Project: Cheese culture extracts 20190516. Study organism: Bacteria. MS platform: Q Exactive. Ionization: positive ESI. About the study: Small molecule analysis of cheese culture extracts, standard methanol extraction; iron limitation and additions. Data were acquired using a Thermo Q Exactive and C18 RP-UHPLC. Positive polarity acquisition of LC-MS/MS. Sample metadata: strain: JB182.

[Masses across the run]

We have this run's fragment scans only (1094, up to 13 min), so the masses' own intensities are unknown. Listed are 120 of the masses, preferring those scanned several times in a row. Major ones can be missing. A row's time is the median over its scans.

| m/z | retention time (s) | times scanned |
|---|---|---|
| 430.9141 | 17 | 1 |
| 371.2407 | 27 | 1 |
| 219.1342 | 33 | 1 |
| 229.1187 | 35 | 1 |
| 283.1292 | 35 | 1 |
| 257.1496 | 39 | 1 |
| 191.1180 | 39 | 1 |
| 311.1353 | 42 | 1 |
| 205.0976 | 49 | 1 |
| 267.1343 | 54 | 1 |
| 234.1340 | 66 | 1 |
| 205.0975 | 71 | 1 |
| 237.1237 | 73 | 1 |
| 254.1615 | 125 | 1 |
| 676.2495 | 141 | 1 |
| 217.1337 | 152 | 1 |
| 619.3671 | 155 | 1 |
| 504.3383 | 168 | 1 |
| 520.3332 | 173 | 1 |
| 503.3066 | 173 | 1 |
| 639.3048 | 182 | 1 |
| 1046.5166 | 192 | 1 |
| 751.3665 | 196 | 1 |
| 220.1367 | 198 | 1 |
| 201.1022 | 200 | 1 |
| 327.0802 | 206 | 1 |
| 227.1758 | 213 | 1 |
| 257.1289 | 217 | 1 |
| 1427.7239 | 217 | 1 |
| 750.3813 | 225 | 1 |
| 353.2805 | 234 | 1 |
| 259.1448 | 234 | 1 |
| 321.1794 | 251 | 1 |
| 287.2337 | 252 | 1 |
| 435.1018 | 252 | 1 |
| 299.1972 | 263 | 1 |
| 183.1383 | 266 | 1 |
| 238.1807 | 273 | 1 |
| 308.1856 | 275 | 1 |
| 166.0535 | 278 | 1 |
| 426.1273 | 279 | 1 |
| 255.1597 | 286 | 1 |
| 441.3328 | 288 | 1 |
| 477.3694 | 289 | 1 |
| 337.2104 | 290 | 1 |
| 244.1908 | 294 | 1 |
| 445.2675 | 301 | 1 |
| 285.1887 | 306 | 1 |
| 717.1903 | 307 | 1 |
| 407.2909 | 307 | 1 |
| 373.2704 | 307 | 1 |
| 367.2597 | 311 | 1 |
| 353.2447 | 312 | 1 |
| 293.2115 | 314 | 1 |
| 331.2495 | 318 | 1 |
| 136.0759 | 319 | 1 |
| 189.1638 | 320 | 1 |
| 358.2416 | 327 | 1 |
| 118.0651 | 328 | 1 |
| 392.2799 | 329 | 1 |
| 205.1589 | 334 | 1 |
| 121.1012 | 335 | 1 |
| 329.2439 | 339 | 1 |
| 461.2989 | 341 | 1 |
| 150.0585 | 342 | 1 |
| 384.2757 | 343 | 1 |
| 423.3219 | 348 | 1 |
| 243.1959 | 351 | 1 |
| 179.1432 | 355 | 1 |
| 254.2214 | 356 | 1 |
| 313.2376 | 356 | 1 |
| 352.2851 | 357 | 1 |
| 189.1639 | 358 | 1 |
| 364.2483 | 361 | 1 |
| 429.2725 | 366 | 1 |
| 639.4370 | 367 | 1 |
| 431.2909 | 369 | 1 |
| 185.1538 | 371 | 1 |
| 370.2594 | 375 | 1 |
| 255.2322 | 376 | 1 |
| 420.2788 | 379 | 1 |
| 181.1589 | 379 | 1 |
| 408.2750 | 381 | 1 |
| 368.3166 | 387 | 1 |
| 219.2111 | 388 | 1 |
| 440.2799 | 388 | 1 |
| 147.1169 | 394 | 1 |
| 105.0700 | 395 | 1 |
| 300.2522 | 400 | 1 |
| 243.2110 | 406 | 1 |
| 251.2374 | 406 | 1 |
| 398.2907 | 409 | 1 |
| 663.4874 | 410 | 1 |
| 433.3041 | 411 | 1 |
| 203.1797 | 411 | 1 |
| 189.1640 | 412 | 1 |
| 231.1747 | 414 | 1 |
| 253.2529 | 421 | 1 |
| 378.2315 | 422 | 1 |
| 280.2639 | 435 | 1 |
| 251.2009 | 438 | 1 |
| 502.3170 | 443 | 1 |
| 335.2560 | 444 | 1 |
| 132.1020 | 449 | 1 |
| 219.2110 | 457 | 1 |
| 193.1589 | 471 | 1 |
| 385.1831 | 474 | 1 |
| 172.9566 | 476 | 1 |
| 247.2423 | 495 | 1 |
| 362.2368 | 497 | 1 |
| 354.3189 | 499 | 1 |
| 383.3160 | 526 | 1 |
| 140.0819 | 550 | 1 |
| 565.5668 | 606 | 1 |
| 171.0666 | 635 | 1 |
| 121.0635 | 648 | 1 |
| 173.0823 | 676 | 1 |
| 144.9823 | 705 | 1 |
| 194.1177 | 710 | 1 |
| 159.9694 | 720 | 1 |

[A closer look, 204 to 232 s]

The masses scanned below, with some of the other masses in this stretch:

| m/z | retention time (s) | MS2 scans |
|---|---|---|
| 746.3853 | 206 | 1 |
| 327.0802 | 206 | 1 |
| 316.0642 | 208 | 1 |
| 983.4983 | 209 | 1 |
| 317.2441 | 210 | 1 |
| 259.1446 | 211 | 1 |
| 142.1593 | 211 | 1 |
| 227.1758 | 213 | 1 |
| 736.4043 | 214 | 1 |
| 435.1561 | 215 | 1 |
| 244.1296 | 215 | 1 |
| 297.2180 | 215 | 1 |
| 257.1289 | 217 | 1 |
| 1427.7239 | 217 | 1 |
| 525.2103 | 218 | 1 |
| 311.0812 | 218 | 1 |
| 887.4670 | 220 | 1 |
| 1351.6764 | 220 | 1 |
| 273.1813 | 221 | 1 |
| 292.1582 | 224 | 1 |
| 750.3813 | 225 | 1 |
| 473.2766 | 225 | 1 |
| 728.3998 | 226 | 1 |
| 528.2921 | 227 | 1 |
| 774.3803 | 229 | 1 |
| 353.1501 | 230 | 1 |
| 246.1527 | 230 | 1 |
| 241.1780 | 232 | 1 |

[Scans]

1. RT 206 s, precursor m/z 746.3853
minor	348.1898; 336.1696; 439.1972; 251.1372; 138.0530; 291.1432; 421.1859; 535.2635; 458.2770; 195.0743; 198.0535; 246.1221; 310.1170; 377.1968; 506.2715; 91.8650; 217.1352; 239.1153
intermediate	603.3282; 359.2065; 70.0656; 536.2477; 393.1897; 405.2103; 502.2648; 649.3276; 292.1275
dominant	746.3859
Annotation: Likely formula C37H53N7O8 ([M+Na]+, ion C37H53N7NaO8+). Class: Polypeptides. This ion alone may not settle the call.
Annotated peaks:
  746.3859 C37H53N7NaO8+ precursor
  535.2635 C26H36N6NaO5+
  502.2648 C23H37N5NaO6+
  348.1898 C16H27N3NaO4+
  310.1170 C15H17N3NaO3+
  292.1275 C12H19N3NaO4+
  291.1432 C12H20N4NaO3+
  251.1372 C11H20N2NaO3+
  246.1221 C11H17N3NaO2+
  239.1153 C13H16N2NaO+
  195.0743 C7H12N2NaO3+
  70.0656 C4H8N+

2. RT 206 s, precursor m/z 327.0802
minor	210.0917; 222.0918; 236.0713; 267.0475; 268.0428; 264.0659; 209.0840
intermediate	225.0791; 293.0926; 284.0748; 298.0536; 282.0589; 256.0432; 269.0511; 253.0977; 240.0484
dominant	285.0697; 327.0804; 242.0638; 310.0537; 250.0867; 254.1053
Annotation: Likely formula C17H14N2O3S ([M+H]+, ion C17H15N2O3S+).
Annotated peaks:
  327.0804 C17H15N2O3S+ precursor
  310.0537 C17H12NO3S+ loss of NH3
  298.0536 C16H12NO3S+ loss of CH3N
  293.0926 C17H13N2O3+ loss of H2S
  285.0697 C15H13N2O2S+ loss of C2H2O
  284.0748 C16H14NO2S+ loss of HNCO
  282.0589 C16H12NO2S+ loss of CH3NO
  269.0511 C15H11NO2S+•
  268.0428 C15H10NO2S+ loss of C2H5NO
  267.0475 C16H11O2S+ loss of CH4N2O
  264.0659 C16H10NO3+ loss of CH5NS
  256.0432 C14H10NO2S+ loss of C3H5NO
  254.1053 C15H14N2O2+•
  253.0977 C15H13N2O2+ loss of C2H2OS
  250.0867 C16H12NO2+ loss of CH3NOS
  242.0638 C14H12NOS+ loss of C3H3NO2
  240.0484 C14H10NOS+ loss of C3H5NO2
  236.0713 C15H10NO2+ loss of C2H5NOS
  225.0791 C14H11NO2+•
  222.0918 C15H12NO+ loss of C2H3NO2S
  210.0917 C14H12NO+ loss of C3H3NO2S

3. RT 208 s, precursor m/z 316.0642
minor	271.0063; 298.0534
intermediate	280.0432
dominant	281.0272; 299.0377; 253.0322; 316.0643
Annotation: Mass differences fit NH3 to 299.0377, H2O + NH3 to 281.0272, 2 H2O to 280.0432. Tentative formulas, best first: C16H14NO4S+, score 0.86; C10H13F3NO7+, score 0.12. Assuming C16H14NO4S+: peaks explained: 299.0377 C16H11O4S+, 298.0534 C16H12NO3S+, 281.0272 C16H9O3S+, 280.0432 C16H10NO2S+, 253.0322 C15H9O2S+. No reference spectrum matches.

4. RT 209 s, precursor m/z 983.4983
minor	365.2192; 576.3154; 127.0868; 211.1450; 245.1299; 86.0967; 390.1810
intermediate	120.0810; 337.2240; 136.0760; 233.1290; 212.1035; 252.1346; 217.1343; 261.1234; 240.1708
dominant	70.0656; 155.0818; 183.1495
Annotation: Best ion formula, uncertain: C50H67N10O11+. This ion alone may not settle the call.
Annotated peaks:
  390.1810 C23H24N3O3+
  337.2240 C17H29N4O3+
  261.1234 C14H17N2O3+
  252.1346 C12H18N3O3+
  240.1708 C12H22N3O2+
  233.1290 C13H17N2O2+
  217.1343 C13H17N2O+
  212.1035 C9H14N3O3+
  211.1450 C11H19N2O2+
  183.1495 C10H19N2O+
  155.0818 C7H11N2O2+
  136.0760 C8H10NO+
  127.0868 C6H11N2O+
  120.0810 C8H10N+
  86.0967 C5H12N+
  70.0656 C4H8N+

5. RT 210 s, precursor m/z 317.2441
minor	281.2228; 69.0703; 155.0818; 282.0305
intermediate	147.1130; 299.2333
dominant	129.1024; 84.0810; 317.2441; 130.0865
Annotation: Likely formula C16H32N2O4 ([M+H]+, ion C16H33N2O4+). Class: Carboxylic acids and derivatives.
Ranked candidates for C16H32N2O4 [M+H]+:
  3-hydroxydecanoyl lysine, CCCCCCCC(O)CC(=O)NC(CCCCN)C(=O)O (in silico) (0.07)
  3-hydroxyundecanoyl ornithine, CCCCCCCCC(O)CC(=O)NC(CCCN)C(=O)O (0.07)
  something else (0.86)
Annotated peaks:
  317.2441 C16H33N2O4+ precursor
  299.2333 C16H31N2O3+ loss of H2O
  281.2228 C16H29N2O2+ loss of 2 H2O
  155.0818 C7H11N2O2+
  147.1130 C6H15N2O2+ loss of C10H18O2
  130.0865 C6H12NO2+ loss of C10H21NO2
  129.1024 C6H13N2O+ loss of C10H20O3
  84.0810 C5H10N+
  69.0703 C5H9+

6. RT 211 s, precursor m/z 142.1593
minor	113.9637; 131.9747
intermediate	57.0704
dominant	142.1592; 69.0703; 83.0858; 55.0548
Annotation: Composition C9H20N+; not identified further.
Annotated peaks:
  142.1592 C9H20N+ precursor
  83.0858 C6H11+ loss of C3H9N
  69.0703 C5H9+ loss of C4H11N
  57.0704 C4H9+ loss of C5H11N
  55.0548 C4H7+ loss of C5H13N

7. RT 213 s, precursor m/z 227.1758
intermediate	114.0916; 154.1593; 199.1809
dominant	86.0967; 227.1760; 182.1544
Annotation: Composition C12H23N2O2+; not identified further. Class: Carboxylic acids and derivatives.
Annotated peaks:
  227.1760 C12H23N2O2+ precursor
  199.1809 C11H23N2O+ loss of CO
  182.1544 C11H20NO+ loss of CH3NO
  154.1593 C10H20N+ loss of C2H3NO2
  114.0916 C6H12NO+ loss of C6H11NO
  86.0967 C5H12N+ loss of C7H11NO2

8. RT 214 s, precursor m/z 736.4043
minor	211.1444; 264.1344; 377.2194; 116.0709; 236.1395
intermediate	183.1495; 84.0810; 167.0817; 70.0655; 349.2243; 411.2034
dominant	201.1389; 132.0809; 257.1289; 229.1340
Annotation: Best ion formula, uncertain: C38H54N7O8+.
Annotated peaks:
  411.2034 C22H27N4O4+
  377.2194 C19H29N4O4+
  349.2243 C18H29N4O3+
  264.1344 C13H18N3O3+
  257.1289 C15H17N2O2+
  236.1395 C12H18N3O2+
  229.1340 C14H17N2O+
  211.1444 C11H19N2O2+
  201.1389 C13H17N2+
  183.1495 C10H19N2O+
  167.0817 C8H11N2O2+
  132.0809 C9H10N+
  116.0709 C5H10NO2+
  84.0810 C5H10N+
  70.0655 C4H8N+

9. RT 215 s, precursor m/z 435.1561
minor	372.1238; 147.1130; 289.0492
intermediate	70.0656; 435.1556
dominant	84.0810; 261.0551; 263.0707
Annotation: Low-mass fragments fit 84.0810 C5H10N+, 70.0656 C4H8N+. Possible markers: 84.0810 (lysine or pipecolate immonium), 70.0656 (proline immonium). Tentative formulas, best first: C24H23N2O6+, score 0.40. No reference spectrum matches. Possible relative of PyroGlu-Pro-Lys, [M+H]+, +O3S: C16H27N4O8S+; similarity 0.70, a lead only.

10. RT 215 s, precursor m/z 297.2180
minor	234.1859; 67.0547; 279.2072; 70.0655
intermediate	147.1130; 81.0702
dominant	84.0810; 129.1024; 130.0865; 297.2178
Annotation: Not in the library, but it fragments like FA 12:1 amide of lysine offset by -30.0470 = -C2H6. Ion C16H29N2O3+, neutral C16H28N2O3.
Annotated peaks:
  297.2178 C16H29N2O3+ precursor
  279.2072 C16H27N2O2+ loss of H2O
  234.1859 C15H24NO+ loss of CH5NO2
  147.1130 C6H15N2O2+ loss of C10H14O
  130.0865 C6H12NO2+ loss of C10H17NO
  129.1024 C6H13N2O+ loss of C10H16O2
  84.0810 C5H10N+
  81.0702 C6H9+
  67.0547 C5H7+

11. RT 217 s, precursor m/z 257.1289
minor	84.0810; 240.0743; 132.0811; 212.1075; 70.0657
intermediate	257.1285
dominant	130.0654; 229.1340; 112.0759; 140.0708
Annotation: Best ion formula, uncertain: C15H17N2O2+.
Annotated peaks:
  257.1285 C15H17N2O2+ precursor
  229.1340 C14H17N2O+ loss of CO
  212.1075 C14H14NO+ loss of CH3NO
  140.0708 C7H10NO2+ loss of C8H7N
  132.0811 C9H10N+ loss of C6H7NO2
  130.0654 C9H8N+ loss of C6H9NO2
  112.0759 C6H10NO+ loss of C9H7NO
  84.0810 C5H10N+ loss of C10H7NO2
  70.0657 C4H8N+ loss of C11H9NO2

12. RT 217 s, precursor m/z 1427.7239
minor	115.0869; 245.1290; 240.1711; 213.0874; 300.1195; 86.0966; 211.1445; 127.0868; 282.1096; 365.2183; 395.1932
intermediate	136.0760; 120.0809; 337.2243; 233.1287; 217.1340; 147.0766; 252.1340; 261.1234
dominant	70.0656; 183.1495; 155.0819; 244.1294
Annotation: Low-mass fragments fit 155.0819 C7H11N2O2+, 147.0766 C5H11N2O3+, 136.0760 C8H10NO+, 127.0868 C6H11N2O+, 120.0809 C8H10N+, 115.0869 C5H11N2O+, 86.0966 C5H12N+, 70.0656 C4H8N+. Possible markers: 136.0760 (tyrosine immonium), 120.0809 (phenylalanine immonium), 70.0656 (proline immonium). Formula: undetermined. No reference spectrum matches.

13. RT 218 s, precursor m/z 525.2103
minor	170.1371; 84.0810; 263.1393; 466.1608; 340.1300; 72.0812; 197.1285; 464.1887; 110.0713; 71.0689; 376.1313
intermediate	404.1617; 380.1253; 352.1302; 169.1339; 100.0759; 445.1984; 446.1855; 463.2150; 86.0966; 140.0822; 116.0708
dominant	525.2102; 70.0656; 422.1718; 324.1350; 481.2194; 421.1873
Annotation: Low-mass fragments fit 169.1339 C9H17N2O+, 140.0822 C6H10N3O+, 116.0708 C5H10NO2+, 110.0713 C5H8N3+, 100.0759 C5H10NO+, 86.0966 C5H12N+, 84.0810 C5H10N+, 72.0812 C4H10N+, 70.0656 C4H8N+. Possible markers: 86.0966 (leucine or isoleucine immonium), 70.0656 (proline immonium). Formula: undetermined. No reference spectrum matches.

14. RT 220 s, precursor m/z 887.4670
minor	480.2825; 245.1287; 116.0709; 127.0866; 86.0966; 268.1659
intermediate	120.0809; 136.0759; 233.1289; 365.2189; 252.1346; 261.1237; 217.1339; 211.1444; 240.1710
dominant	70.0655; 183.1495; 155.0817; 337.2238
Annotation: Likely formula C46H62N8O10 ([M+H]+, ion C46H63N8O10+). Class: Carboxylic acids and derivatives.
Ranked candidates for C46H62N8O10 [M+H]+:
  CCC(C)C(NC(=O)C1CCCN1C(=O)CNC(=O)C1CCCN1C(=O)C(Cc1ccccc1)NC(=O)C1CCCN1C(=O)C(N)Cc1ccc(O)cc1)C(=O)N1CCCC1C(=O)O (0.49)
  CC(C)CC(NC(=O)C1CCCN1C(=O)CNC(=O)C1CCCN1C(=O)C(Cc1ccccc1)NC(=O)C1CCCN1C(=O)C(N)Cc1ccc(O)cc1)C(=O)N1CCCC1C(=O)O (in silico) (0.04)
  something else (0.47)
Annotated peaks:
  365.2189 C18H29N4O4+
  337.2238 C17H29N4O3+
  268.1659 C13H22N3O3+
  261.1237 C14H17N2O3+
  252.1346 C12H18N3O3+
  245.1287 C14H17N2O2+
  240.1710 C12H22N3O2+
  233.1289 C13H17N2O2+
  217.1339 C13H17N2O+
  211.1444 C11H19N2O2+
  183.1495 C10H19N2O+
  155.0817 C7H11N2O2+
  136.0759 C8H10NO+
  127.0866 C6H11N2O+
  120.0809 C8H10N+
  116.0709 C5H10NO2+
  86.0966 C5H12N+
  70.0655 C4H8N+

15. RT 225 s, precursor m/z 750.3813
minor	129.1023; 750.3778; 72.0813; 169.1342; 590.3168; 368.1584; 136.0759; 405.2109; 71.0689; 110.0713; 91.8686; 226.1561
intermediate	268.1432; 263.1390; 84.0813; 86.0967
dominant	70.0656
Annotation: Low-mass fragments fit 169.1342 C9H17N2O+, 136.0759 C8H10NO+, 129.1023 C6H13N2O+, 86.0967 C5H12N+, 84.0813 C5H10N+, 72.0813 C4H10N+, 70.0656 C4H8N+. Possible markers: 70.0656 (proline immonium). Formula: undetermined. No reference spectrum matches.

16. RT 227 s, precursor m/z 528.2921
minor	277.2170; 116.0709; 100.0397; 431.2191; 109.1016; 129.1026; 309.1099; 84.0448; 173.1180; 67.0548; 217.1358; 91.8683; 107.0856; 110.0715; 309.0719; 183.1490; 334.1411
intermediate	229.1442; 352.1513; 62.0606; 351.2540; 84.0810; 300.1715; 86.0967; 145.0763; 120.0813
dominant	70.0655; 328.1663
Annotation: Low-mass fragments fit 173.1180 C9H17O3+, 145.0763 C9H9N2+, 129.1026 C6H13N2O+, 120.0813 C8H10N+, 116.0709 C5H10NO2+, 109.1016 C8H13+, 100.0397 C4H6NO2+, 86.0967 C5H12N+, 84.0810 C5H10N+, 84.0448 C4H6NO+, 70.0655 C4H8N+, 67.0548 C5H7+, 62.0606 C2H8NO+. Possible markers: 84.0810 (lysine or pipecolate immonium), 70.0655 (proline immonium). Formula: undetermined. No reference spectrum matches.

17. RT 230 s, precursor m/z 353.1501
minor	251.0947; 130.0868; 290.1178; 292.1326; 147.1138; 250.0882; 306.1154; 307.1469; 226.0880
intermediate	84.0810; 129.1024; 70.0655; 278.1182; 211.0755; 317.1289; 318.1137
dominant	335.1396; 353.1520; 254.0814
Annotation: Composition C20H21N2O4+; not identified further.
Annotated peaks:
  353.1520 C20H21N2O4+ precursor
  335.1396 C20H19N2O3+ loss of H2O
  318.1137 C20H16NO3+ loss of H2O + NH3
  317.1289 C20H17N2O2+ loss of 2 H2O
  290.1178 C19H16NO2+ loss of CH5NO2
  278.1182 C18H16NO2+ loss of C2H5NO2
  254.0814 C15H12NO3+ loss of C5H9NO
  211.0755 C14H11O2+ loss of C6H10N2O2
  130.0868 C6H12NO2+
  129.1024 C6H13N2O+
  84.0810 C5H10N+
  70.0655 C4H8N+

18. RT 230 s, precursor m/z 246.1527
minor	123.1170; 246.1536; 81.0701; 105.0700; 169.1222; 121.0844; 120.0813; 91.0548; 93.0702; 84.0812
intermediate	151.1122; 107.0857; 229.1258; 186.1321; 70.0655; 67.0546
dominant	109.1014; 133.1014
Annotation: Composition C12H24NO2S+; not identified further.
Annotated peaks:
  246.1536 C12H24NO2S+ precursor
  229.1258 C12H21O2S+ loss of NH3
  186.1321 C10H20NS+ loss of C2H4O2
  169.1222 C10H17O2+ loss of C2H7NS
  151.1122 C10H15O+
  133.1014 C10H13+
  123.1170 C9H15+ loss of C3H9NO2S
  120.0813 C8H10N+
  109.1014 C8H13+ loss of C4H11NO2S
  107.0857 C8H11+
  105.0700 C8H9+
  93.0702 C7H9+
  91.0548 C7H7+
  84.0812 C5H10N+ loss of C7H14O2S
  81.0701 C6H9+ loss of C6H15NO2S
  70.0655 C4H8N+ loss of C8H16O2S
  67.0546 C5H7+ loss of C7H17NO2S

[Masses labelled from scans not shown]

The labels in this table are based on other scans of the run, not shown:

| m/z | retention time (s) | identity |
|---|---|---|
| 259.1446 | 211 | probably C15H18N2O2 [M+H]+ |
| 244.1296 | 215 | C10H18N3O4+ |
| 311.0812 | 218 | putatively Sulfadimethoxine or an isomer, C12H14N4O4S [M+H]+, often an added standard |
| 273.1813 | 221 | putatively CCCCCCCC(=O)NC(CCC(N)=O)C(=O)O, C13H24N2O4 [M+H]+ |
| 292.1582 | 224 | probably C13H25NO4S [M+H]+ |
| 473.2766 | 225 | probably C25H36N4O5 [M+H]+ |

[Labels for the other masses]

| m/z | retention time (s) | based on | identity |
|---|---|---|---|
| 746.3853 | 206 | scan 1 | probably C37H53N7O8 [M+Na]+ |
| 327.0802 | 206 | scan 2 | probably C17H14N2O3S [M+H]+ |
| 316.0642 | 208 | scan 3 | not assigned |
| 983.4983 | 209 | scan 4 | tentatively C50H67N10O11+ |
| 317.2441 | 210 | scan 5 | probably C16H32N2O4 [M+H]+ |
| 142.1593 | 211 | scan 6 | C9H20N+ |
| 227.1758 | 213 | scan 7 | C12H23N2O2+ |
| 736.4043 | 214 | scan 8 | tentatively C38H54N7O8+ |
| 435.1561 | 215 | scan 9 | not assigned |
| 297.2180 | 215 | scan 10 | C16H29N2O3+ |
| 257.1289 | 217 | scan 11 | tentatively C15H17N2O2+ |
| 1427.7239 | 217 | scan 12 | not assigned |
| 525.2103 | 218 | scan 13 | not assigned |
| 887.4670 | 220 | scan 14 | probably C46H62N8O10 [M+H]+ |
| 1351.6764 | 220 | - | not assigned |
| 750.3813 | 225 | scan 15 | not assigned |
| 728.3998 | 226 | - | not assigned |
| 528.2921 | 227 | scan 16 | not assigned |
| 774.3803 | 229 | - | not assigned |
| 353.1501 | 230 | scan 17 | C20H21N2O4+ |
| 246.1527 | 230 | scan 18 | C12H24NO2S+ |
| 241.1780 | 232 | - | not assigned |